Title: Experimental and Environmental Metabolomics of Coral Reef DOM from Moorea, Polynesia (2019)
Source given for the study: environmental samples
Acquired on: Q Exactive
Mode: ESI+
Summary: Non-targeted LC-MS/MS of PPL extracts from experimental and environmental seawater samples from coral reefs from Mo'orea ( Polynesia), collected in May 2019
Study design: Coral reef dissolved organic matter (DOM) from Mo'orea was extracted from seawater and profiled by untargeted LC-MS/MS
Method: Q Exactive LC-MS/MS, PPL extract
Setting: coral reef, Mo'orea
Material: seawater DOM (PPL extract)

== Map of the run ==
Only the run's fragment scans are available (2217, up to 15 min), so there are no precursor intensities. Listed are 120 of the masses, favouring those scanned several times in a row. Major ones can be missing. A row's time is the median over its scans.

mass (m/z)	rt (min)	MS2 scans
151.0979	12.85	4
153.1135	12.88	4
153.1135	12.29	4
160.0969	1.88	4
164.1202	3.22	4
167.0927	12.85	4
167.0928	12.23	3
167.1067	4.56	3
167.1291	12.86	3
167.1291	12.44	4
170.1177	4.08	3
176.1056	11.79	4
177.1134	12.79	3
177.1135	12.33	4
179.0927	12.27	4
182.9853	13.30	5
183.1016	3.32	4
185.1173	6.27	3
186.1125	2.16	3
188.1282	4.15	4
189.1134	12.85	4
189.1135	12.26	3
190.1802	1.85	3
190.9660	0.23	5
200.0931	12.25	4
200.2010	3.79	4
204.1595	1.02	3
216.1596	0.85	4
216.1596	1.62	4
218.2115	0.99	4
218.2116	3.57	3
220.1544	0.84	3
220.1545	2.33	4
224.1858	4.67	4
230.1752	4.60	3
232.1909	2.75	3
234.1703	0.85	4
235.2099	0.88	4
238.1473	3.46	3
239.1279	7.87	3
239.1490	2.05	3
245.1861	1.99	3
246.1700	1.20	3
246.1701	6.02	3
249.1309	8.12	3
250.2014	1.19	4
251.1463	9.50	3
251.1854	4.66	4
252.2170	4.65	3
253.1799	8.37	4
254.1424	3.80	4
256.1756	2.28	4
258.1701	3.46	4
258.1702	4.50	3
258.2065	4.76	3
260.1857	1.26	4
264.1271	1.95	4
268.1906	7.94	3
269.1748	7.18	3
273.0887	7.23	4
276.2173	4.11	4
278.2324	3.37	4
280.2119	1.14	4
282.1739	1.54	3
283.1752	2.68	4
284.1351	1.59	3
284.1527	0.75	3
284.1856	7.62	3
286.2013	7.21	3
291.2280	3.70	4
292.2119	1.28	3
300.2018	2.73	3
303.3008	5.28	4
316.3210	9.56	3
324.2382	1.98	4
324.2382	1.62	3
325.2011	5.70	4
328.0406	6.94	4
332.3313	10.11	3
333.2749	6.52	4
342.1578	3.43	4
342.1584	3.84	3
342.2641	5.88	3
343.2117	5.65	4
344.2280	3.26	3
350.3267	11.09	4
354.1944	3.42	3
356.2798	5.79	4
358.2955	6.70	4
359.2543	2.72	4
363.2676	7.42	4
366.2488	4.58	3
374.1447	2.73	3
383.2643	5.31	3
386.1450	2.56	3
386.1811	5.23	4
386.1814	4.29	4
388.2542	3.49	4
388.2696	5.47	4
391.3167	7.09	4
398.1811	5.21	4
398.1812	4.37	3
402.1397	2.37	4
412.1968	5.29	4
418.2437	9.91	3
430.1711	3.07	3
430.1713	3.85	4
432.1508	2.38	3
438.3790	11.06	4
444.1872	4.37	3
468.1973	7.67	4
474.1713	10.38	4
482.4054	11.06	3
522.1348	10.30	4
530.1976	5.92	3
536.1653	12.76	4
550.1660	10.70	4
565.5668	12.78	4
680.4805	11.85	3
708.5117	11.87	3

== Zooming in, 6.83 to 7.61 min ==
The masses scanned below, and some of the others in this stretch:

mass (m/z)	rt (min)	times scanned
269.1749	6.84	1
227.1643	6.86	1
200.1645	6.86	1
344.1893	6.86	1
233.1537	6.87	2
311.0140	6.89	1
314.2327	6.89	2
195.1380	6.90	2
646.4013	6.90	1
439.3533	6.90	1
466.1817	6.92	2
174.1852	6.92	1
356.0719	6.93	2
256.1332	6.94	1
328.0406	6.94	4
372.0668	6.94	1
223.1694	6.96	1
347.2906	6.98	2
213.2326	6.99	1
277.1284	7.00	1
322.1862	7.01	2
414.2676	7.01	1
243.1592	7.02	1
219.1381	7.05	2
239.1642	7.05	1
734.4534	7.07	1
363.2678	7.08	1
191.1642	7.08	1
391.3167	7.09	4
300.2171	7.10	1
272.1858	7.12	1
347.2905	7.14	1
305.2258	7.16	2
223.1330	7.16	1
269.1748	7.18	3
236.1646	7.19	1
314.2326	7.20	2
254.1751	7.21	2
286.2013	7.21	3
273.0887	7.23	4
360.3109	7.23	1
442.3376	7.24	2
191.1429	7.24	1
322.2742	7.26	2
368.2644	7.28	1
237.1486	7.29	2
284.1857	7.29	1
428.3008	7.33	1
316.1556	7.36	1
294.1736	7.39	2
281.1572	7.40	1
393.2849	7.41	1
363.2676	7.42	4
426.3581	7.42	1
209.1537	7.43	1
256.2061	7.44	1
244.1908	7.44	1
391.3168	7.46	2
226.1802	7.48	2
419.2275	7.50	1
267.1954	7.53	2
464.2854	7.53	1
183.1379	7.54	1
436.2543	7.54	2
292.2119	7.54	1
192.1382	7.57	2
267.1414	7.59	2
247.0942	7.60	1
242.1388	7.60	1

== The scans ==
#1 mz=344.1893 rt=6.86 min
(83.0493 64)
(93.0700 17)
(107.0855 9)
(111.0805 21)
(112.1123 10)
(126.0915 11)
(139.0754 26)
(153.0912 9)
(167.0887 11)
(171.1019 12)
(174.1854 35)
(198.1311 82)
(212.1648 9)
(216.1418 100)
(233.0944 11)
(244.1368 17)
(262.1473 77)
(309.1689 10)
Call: Likely formula C17H29NO4S ([M+H]+, ion C17H30NO4S+). A better scan would help confirm this. Estimated probability 0.81.
Peak assignments:
  83.0493 C5H7O+
  93.0700 C7H9+
  107.0855 C8H11+
  111.0805 C7H11O+
  112.1123 C7H14N+
  126.0915 C7H12NO+
  139.0754 C8H11O2+
  153.0912 C9H13O2+
  167.0887 C10H15S+
  171.1019 C9H15O3+
  174.1854 C10H24NO+
  198.1311 C11H20NS+
  212.1648 C12H22NO2+
  216.1418 C11H22NOS+
  244.1368 C12H22NO2S+
  262.1473 C12H24NO3S+ loss of C5H6O

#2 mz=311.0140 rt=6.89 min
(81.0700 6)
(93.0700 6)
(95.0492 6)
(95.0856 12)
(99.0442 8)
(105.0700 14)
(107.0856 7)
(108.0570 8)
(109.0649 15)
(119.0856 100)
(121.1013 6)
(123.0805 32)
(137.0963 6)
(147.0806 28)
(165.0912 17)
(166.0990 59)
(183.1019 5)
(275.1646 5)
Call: By mass alone: 109.0649 C7H9O+, 107.0856 C8H11+, 105.0700 C8H9+, 99.0442 C5H7O2+, 95.0856 C7H11+, 95.0492 C6H7O+, 93.0700 C7H9+, 81.0700 C6H9+. No formula scored well. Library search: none.

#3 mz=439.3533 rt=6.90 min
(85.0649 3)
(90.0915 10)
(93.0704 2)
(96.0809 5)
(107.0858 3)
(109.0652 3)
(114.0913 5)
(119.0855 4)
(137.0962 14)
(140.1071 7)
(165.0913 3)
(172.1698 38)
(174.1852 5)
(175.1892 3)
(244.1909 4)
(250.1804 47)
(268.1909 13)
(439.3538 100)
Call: Tentative composition C25H47N2O4+. Estimated probability 0.72.
Peak assignments:
  85.0649 C5H9O+
  90.0915 C4H12NO+
  93.0704 C7H9+
  96.0809 C6H10N+
  107.0858 C8H11+
  109.0652 C7H9O+
  114.0913 C6H12NO+
  119.0855 C9H11+
  137.0962 C9H13O+
  140.1071 C8H14NO+
  165.0913 C10H13O2+
  172.1698 C10H22NO+
  174.1852 C10H24NO+
  244.1909 C13H26NO3+
  250.1804 C15H24NO2+
  268.1909 C15H26NO3+
  439.3538 C25H47N2O4+ precursor

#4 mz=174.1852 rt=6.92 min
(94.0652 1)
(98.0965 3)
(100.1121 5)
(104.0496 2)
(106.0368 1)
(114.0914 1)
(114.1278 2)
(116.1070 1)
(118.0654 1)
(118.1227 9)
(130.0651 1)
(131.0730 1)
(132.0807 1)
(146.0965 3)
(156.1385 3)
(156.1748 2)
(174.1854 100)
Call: Tentatively 2-(dibutylamino)ethanol, CCCCN(CCO)CCCC or a related isomer (C10H23NO, [M+H]+). Estimated probability 0.50. Class: Organonitrogen compounds.
Peak assignments:
  100.1121 C6H14N+ loss of C4H10O
  114.1278 C7H16N+ loss of C3H8O
  116.1070 C6H14NO+ loss of C4H10
  118.1227 C6H16NO+ loss of C4H8
  156.1748 C10H22N+ loss of H2O
  174.1854 C10H24NO+ precursor
Structure candidates for C10H23NO [M+H]+, most likely first:
  2-(dibutylamino)ethanol, CCCCN(CCO)CCCC, p=0.35
  something else, p=0.65

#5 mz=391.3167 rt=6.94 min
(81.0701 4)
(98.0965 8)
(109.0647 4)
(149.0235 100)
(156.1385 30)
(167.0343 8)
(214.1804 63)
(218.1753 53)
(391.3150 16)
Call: By mass alone: 156.1385 C9H18NO+, 98.0965 C6H12N+. No formula scored well. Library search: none.

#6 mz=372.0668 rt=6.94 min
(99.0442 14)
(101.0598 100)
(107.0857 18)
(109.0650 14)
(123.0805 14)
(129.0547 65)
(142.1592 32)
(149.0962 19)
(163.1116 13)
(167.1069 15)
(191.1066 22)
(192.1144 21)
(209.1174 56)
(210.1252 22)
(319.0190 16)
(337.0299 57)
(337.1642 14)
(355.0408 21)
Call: Losses from the precursor: NH3 to 355.0408, H2O + NH3 to 337.0299. Tentative formulas, best first: C15H19NO6PS+, score 0.52; C16H19ClNO5S+, score 0.16. Top candidate: [M+H]+ of C15H18NO6PS. If C15H19NO6PS+: assigned ions: 355.0408 C15H16O6PS+, 337.0299 C15H14O5PS+, 319.0190 C15H12O4PS+, 209.1174 C12H17O3+, 191.1066 C12H15O2+, 167.1069 C10H15O2+, 163.1116 C11H15O+, 149.0962 C10H13O+, 129.0547 C6H9O3+, 123.0805 C8H11O+, 109.0650 C7H9O+, 107.0857 C8H11+, 101.0598 C5H9O2+, 99.0442 C5H7O2+. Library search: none.

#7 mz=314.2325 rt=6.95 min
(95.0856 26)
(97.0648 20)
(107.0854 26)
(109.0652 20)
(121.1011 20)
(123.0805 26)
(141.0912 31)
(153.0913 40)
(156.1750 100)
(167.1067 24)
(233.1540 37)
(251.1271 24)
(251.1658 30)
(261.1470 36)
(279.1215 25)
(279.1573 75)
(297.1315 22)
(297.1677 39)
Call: Tentative composition C17H32NO4+. Estimated probability 0.64.
Peak assignments:
  95.0856 C7H11+
  97.0648 C6H9O+
  107.0854 C8H11+
  109.0652 C7H9O+
  121.1011 C9H13+
  123.0805 C8H11O+
  141.0912 C8H13O2+
  153.0913 C9H13O2+
  156.1750 C10H22N+
  167.1067 C10H15O2+
  233.1540 C15H21O2+

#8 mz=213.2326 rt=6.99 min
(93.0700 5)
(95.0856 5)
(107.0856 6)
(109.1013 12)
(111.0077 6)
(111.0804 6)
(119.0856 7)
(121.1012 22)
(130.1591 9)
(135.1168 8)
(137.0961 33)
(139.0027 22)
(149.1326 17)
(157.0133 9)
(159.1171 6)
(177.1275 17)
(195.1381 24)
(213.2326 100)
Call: By mass alone: 130.1591 C8H20N+. No formula scored well. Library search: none.

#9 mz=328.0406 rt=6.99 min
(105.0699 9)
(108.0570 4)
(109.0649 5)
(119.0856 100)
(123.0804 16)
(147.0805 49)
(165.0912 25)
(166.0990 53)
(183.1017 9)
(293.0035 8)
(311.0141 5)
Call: By mass alone: 123.0804 C8H11O+, 119.0856 C9H11+, 105.0699 C8H9+. Tentative formulas, best first: C14H15ClNO4S+, score 0.42. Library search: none.

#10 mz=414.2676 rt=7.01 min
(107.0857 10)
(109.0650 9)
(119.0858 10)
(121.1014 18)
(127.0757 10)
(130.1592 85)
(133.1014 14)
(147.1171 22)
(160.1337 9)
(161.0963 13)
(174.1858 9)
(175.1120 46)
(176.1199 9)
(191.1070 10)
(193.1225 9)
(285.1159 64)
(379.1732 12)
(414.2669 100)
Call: Likely formula C22H39NO4S ([M+H]+, ion C22H40NO4S+). Estimated probability 0.85.
Peak assignments:
  107.0857 C8H11+
  109.0650 C7H9O+
  119.0858 C9H11+
  121.1014 C9H13+
  127.0757 C7H11O2+
  130.1592 C8H20N+
  133.1014 C10H13+
  147.1171 C11H15+
  160.1337 C8H18NO2+
  161.0963 C11H13O+
  174.1858 C10H24NO+
  175.1120 C12H15O+
  176.1199 C12H16O+•
  191.1070 C12H15O2+
  193.1225 C12H17O2+
  285.1159 C14H21O4S+
  414.2669 C22H40NO4S+ precursor

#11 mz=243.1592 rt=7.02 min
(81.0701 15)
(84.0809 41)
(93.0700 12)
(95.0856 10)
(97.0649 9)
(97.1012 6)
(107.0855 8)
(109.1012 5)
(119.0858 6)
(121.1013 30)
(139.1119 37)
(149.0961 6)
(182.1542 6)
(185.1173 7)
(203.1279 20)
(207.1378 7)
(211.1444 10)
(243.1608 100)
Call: Losses from the precursor: 2 H2O to 207.1378, C6H10O4 to 97.1012. By mass alone: 139.1119 C9H15O+, 121.1013 C9H13+, 109.1012 C8H13+, 107.0855 C8H11+, 97.1012 C7H13+, 97.0649 C6H9O+, 95.0856 C7H11+, 93.0700 C7H9+, 84.0809 C5H10N+, 81.0701 C6H9+. Often a marker: 84.0809 (lysine or pipecolate immonium); isomers are possible. No formula scored well. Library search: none.

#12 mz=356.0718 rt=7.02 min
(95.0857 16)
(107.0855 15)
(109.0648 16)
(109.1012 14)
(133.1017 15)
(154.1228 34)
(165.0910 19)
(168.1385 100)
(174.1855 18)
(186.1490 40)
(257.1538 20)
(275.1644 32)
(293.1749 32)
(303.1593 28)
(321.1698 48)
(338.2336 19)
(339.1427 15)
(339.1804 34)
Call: By mass alone: 154.1228 C9H16NO+, 133.1017 C10H13+, 109.1012 C8H13+, 109.0648 C7H9O+, 107.0855 C8H11+, 95.0857 C7H11+. No formula scored well. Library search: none.

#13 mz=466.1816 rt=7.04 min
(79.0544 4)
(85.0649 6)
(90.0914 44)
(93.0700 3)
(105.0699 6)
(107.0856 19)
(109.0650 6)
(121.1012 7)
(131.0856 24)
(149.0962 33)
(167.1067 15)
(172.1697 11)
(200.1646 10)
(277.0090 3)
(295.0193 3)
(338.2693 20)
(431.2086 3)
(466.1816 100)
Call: By mass alone: 172.1697 C10H22NO+, 167.1067 C10H15O2+, 149.0962 C10H13O+, 131.0856 C10H11+, 121.1012 C9H13+, 109.0650 C7H9O+, 107.0856 C8H11+, 105.0699 C8H9+, 93.0700 C7H9+, 90.0914 C4H12NO+, 85.0649 C5H9O+, 79.0544 C6H7+. Tentative formulas, best first: C21H28N3O9+, score 0.15. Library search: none.

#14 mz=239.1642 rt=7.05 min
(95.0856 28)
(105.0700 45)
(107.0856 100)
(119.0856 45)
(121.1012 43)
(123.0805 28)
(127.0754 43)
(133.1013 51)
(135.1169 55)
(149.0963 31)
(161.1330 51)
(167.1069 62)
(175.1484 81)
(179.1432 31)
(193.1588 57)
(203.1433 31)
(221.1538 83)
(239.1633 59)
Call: Likely formula C14H22O3 ([M+H]+, ion C14H23O3+). Estimated probability 0.86.
Peak assignments:
  95.0856 C7H11+
  105.0700 C8H9+
  107.0856 C8H11+
  119.0856 C9H11+
  121.1012 C9H13+
  123.0805 C8H11O+
  127.0754 C7H11O2+
  133.1013 C10H13+
  135.1169 C10H15+
  149.0963 C10H13O+ loss of C4H10O2
  161.1330 C12H17+ loss of C2H6O3
  167.1069 C10H15O2+ loss of C4H8O
  175.1484 C13H19+ loss of CH2O2 + H2O
  179.1432 C12H19O+ loss of C2H4O2
  193.1588 C13H21O+ loss of CH2O2
  203.1433 C14H19O+ loss of 2 H2O
  221.1538 C14H21O2+ loss of H2O
  239.1633 C14H23O3+ precursor

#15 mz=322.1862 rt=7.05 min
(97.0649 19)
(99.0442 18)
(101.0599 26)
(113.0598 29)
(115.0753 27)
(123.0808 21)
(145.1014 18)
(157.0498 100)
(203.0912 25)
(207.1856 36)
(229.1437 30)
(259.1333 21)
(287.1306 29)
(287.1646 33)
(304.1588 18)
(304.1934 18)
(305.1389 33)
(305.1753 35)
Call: Likely formula C14H24O7 ([M+NH4]+, ion C14H28NO7+). A better scan would help confirm this. Estimated probability 0.88.
Peak assignments:
  97.0649 C6H9O+
  99.0442 C5H7O2+
  101.0599 C5H9O2+
  113.0598 C6H9O2+
  115.0753 C6H11O2+
  123.0808 C8H11O+
  145.1014 C11H13+
  157.0498 C7H9O4+
  203.0912 C9H15O5+
  229.1437 C12H21O4+ loss of C2H7NO3

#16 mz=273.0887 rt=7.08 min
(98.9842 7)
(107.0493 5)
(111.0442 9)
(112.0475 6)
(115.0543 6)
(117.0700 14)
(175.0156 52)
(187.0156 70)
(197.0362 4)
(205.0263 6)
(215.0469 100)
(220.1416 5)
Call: Tentative composition C12H18O5P+. Estimated probability 0.78.
Peak assignments:
  98.9842 H4O4P+
  107.0493 C7H7O+
  111.0442 C6H7O2+
  115.0543 C9H7+
  117.0700 C9H9+
  175.0156 C6H8O4P+ loss of C6H10O
  187.0156 C7H8O4P+ loss of C5H10O
  197.0362 C9H10O3P+ loss of C3H8O2
  205.0263 C7H10O5P+ loss of C5H8
  215.0469 C9H12O4P+ loss of C3H6O

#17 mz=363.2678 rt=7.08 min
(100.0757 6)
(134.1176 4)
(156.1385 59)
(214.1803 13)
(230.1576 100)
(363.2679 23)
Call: By mass alone: 156.1385 C9H18NO+, 100.0757 C5H10NO+. Tentative formulas, best first: C18H39N2O3S+, score 0.11. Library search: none.

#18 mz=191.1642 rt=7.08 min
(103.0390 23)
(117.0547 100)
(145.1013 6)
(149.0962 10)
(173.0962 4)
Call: Tentative composition C10H23O3+. This ion alone may not settle the call. Much of the strong signal is not assigned to this ion.

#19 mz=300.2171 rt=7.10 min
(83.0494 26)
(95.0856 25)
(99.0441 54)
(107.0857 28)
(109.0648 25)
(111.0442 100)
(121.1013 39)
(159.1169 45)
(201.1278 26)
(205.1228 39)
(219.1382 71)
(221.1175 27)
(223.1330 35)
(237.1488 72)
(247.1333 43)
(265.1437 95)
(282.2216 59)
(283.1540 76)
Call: Likely formula C16H26O4 ([M+NH4]+, ion C16H30NO4+). Estimated probability 0.84.
Peak assignments:
  83.0494 C5H7O+
  95.0856 C7H11+
  99.0441 C5H7O2+
  107.0857 C8H11+
  109.0648 C7H9O+
  111.0442 C6H7O2+
  121.1013 C9H13+
  159.1169 C12H15+
  201.1278 C14H17O+
  205.1228 C13H17O2+
  219.1382 C14H19O2+
  223.1330 C13H19O3+
  237.1488 C14H21O3+

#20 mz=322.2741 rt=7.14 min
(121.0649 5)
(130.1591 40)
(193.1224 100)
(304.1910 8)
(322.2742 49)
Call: Likely formula C20H35NO2 ([M+H]+, ion C20H36NO2+). Estimated probability 0.76.
Peak assignments:
  121.0649 C8H9O+
  130.1591 C8H20N+
  193.1224 C12H17O2+
  322.2742 C20H36NO2+ precursor

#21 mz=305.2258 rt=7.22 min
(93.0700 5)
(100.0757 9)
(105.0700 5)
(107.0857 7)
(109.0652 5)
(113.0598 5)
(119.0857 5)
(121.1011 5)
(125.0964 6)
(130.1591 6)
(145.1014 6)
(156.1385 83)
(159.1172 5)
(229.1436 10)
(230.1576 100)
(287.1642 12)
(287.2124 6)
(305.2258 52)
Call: Tentative composition C15H33N2O2S+. Estimated probability 0.75.
Peak assignments:
  93.0700 C7H9+
  100.0757 C5H10NO+
  105.0700 C8H9+
  107.0857 C8H11+
  109.0652 C7H9O+
  113.0598 C6H9O2+
  119.0857 C9H11+
  121.1011 C9H13+
  125.0964 C8H13O+
  130.1591 C8H20N+
  145.1014 C11H13+
  156.1385 C9H18NO+
  159.1172 C12H15+
  230.1576 C12H24NOS+ loss of C3H9NO
  305.2258 C15H33N2O2S+ precursor

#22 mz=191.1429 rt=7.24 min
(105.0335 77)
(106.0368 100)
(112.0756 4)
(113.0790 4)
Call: The ion is C13H19O+. A better scan would help confirm this.

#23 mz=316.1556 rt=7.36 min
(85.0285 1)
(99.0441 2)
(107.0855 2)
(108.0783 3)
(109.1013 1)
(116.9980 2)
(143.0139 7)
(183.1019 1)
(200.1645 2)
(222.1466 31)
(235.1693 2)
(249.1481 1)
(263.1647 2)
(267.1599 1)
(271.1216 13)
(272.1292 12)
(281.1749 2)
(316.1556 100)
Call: Tentative composition C13H27NNaO4S+. Estimated probability 0.75.
Peak assignments:
  85.0285 C4H5O2+
  99.0441 C5H7O2+
  107.0855 C8H11+
  108.0783 C5H11NNa+
  109.1013 C8H13+
  116.9980 C2H6NaO2S+
  143.0139 C4H8NaO2S+
  183.1019 C10H15O3+
  200.1645 C11H22NO2+
  222.1466 C11H21NNaO2+ loss of C2H6O2S
  272.1292 C11H23NNaO3S+ loss of C2H4O
  316.1556 C13H27NNaO4S+ precursor

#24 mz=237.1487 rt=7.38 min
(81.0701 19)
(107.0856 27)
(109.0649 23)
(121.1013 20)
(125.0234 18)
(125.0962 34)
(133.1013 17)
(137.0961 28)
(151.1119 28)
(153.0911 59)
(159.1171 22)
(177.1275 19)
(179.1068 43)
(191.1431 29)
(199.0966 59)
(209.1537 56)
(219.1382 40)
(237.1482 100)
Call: The ion is C14H21O3+. Estimated probability 1.00.
Peak assignments:
  81.0701 C6H9+
  107.0856 C8H11+
  109.0649 C7H9O+
  121.1013 C9H13+
  125.0234 C6H5O3+
  125.0962 C8H13O+
  133.1013 C10H13+
  137.0961 C9H13O+
  151.1119 C10H15O+ loss of C4H6O2
  153.0911 C9H13O2+ loss of C5H8O
  159.1171 C12H15+ loss of C2H6O3
  177.1275 C12H17O+ loss of C2H4O2
  179.1068 C11H15O2+ loss of C3H6O
  191.1431 C13H19O+ loss of CH2O2
  209.1537 C13H21O2+ loss of CO
  219.1382 C14H19O2+ loss of H2O
  237.1482 C14H21O3+ precursor

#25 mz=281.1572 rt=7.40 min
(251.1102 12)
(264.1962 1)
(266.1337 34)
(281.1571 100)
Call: Tentative formulas, best first: C16H25O2S+, score 0.88. Top candidate: [M+H]+ of C16H24O2S. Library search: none.

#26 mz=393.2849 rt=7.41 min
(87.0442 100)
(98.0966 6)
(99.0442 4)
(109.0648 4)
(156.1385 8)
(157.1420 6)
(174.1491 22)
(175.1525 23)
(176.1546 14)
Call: By mass alone: 174.1491 C9H20NO2+, 156.1385 C9H18NO+, 98.0966 C6H12N+, 87.0442 C4H7O2+. No formula scored well. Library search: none.

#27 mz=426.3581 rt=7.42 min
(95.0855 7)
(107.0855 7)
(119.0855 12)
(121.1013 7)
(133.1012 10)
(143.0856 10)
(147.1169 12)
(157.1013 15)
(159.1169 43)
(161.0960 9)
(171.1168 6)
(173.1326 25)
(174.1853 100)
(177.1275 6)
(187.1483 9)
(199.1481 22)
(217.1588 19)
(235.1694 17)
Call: Tentative composition C25H48NO4+. Estimated probability 0.72.
Peak assignments:
  95.0855 C7H11+
  107.0855 C8H11+
  119.0855 C9H11+
  121.1013 C9H13+
  133.1012 C10H13+
  143.0856 C11H11+
  147.1169 C11H15+
  157.1013 C12H13+
  159.1169 C12H15+
  161.0960 C11H13O+
  171.1168 C13H15+
  173.1326 C13H17+
  174.1853 C10H24NO+
  177.1275 C12H17O+
  187.1483 C14H19+
  199.1481 C15H19+
  217.1588 C15H21O+

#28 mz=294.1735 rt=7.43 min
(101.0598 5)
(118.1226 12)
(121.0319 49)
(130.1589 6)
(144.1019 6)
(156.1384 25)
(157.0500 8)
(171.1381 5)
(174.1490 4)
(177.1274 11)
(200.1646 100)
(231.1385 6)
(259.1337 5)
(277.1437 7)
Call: Likely formula C13H27NO4S ([M+H]+, ion C13H28NO4S+). A better scan would help confirm this. Estimated probability 0.77.
Peak assignments:
  101.0598 C5H9O2+
  118.1226 C6H16NO+
  121.0319 C4H9O2S+
  130.1589 C8H20N+
  144.1019 C7H14NO2+
  156.1384 C9H18NO+
  157.0500 C7H9O4+
  171.1381 C10H19O2+
  174.1490 C9H20NO2+
  177.1274 C12H17O+
  200.1646 C11H22NO2+ loss of C2H6O2S

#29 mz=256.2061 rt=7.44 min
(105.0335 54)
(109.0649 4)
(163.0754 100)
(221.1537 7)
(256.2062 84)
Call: Tentative composition C18H26N+. Possibly formed in the source. Much of the strong signal is not assigned to this ion.

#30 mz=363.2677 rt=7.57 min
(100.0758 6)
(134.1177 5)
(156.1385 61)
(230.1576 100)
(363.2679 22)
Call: By mass alone: 156.1385 C9H18NO+, 100.0758 C5H10NO+. Tentative formulas, best first: C18H39N2O3S+, score 0.11. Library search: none.

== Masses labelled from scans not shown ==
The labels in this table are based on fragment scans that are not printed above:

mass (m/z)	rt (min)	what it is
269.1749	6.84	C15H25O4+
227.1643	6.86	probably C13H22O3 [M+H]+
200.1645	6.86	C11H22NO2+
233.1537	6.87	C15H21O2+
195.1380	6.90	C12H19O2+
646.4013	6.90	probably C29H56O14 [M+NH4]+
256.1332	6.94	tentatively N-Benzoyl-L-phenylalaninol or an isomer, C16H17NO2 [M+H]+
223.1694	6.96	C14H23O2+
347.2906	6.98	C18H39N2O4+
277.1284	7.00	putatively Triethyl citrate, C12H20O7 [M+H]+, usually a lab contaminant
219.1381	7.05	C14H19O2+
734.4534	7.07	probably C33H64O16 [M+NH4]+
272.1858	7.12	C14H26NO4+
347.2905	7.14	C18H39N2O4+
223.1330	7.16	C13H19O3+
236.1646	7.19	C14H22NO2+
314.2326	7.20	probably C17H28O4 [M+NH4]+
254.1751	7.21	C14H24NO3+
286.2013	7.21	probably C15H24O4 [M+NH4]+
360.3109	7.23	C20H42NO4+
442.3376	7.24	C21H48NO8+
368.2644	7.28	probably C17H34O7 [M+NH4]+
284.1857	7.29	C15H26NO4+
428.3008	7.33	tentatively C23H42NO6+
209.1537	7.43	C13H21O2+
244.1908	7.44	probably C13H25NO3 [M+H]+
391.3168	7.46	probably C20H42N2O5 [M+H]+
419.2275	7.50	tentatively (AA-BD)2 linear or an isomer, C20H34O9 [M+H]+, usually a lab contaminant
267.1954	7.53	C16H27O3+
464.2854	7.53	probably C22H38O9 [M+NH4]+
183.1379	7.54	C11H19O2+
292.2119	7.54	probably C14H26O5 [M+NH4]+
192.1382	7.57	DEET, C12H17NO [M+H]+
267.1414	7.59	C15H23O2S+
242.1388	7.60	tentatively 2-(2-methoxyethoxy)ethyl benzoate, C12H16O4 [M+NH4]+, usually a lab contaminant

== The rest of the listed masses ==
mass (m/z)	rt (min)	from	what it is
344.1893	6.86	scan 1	probably C17H29NO4S [M+H]+
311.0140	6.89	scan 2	unknown
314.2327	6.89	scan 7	tentatively C17H32NO4+
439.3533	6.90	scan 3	tentatively C25H47N2O4+
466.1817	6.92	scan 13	unknown
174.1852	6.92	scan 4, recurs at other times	tentatively 2-(dibutylamino)ethanol or an isomer, C10H23NO [M+H]+, usually a lab contaminant (perhaps background, or a peak's tail)
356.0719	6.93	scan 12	unknown
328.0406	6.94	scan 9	unknown
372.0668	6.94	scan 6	unknown
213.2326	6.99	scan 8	unknown
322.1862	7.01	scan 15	probably C14H24O7 [M+NH4]+
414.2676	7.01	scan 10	probably C22H39NO4S [M+H]+
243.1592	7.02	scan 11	unknown
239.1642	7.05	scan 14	probably C14H22O3 [M+H]+
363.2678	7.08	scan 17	unknown
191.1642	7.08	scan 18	tentatively C10H23O3+ (the spectrum may be mixed)
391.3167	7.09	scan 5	unknown
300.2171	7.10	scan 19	probably C16H26O4 [M+NH4]+
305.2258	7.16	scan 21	tentatively C15H33N2O2S+
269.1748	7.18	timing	probably [M+H]+ of the molecule that gives 286.2013 (C15H24O4)
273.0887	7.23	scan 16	tentatively C12H18O5P+
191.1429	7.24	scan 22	probably C13H19O+
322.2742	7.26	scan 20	probably C20H35NO2 [M+H]+
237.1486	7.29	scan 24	C14H21O3+
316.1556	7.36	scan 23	tentatively C13H27NNaO4S+
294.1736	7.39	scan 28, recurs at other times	probably C13H27NO4S [M+H]+ (perhaps background, or a peak's tail)
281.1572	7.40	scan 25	unknown
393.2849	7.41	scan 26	unknown
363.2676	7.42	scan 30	unknown
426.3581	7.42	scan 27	tentatively C25H48NO4+
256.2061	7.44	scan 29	tentatively C18H26N+ (the spectrum may be mixed)
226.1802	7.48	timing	probably [M+H-H2O]+ of the molecule that gives 244.1908 (C13H25NO3)
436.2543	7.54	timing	probably [M+NH4]+ of the molecule that gives 419.2275 (tentatively (AA-BD)2 linear or an isomer), usually a lab contaminant
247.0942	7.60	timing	probably [M+Na]+ of the molecule that gives 242.1388 (tentatively 2-(2-methoxyethoxy)ethyl benzoate), usually a lab contaminant

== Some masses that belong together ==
- At 7.21 min, 2 masses probably come from one molecule, C15H24O4: 286.2013 [M+NH4]+ and 269.1748 [M+H]+.
- At 7.44 min, 2 masses probably come from one molecule, C13H25NO3: 244.1908 [M+H]+ and 226.1802 [M+H-H2O]+.
- At 7.50 min, 2 masses probably come from one molecule, tentatively (AA-BD)2 linear or an isomer (C20H34O9), usually a lab contaminant: 419.2275 [M+H]+ and 436.2543 [M+NH4]+.
- At 7.60 min, 2 masses probably come from one molecule, tentatively 2-(2-methoxyethoxy)ethyl benzoate (C12H16O4), usually a lab contaminant: 242.1388 [M+NH4]+ and 247.0942 [M+Na]+.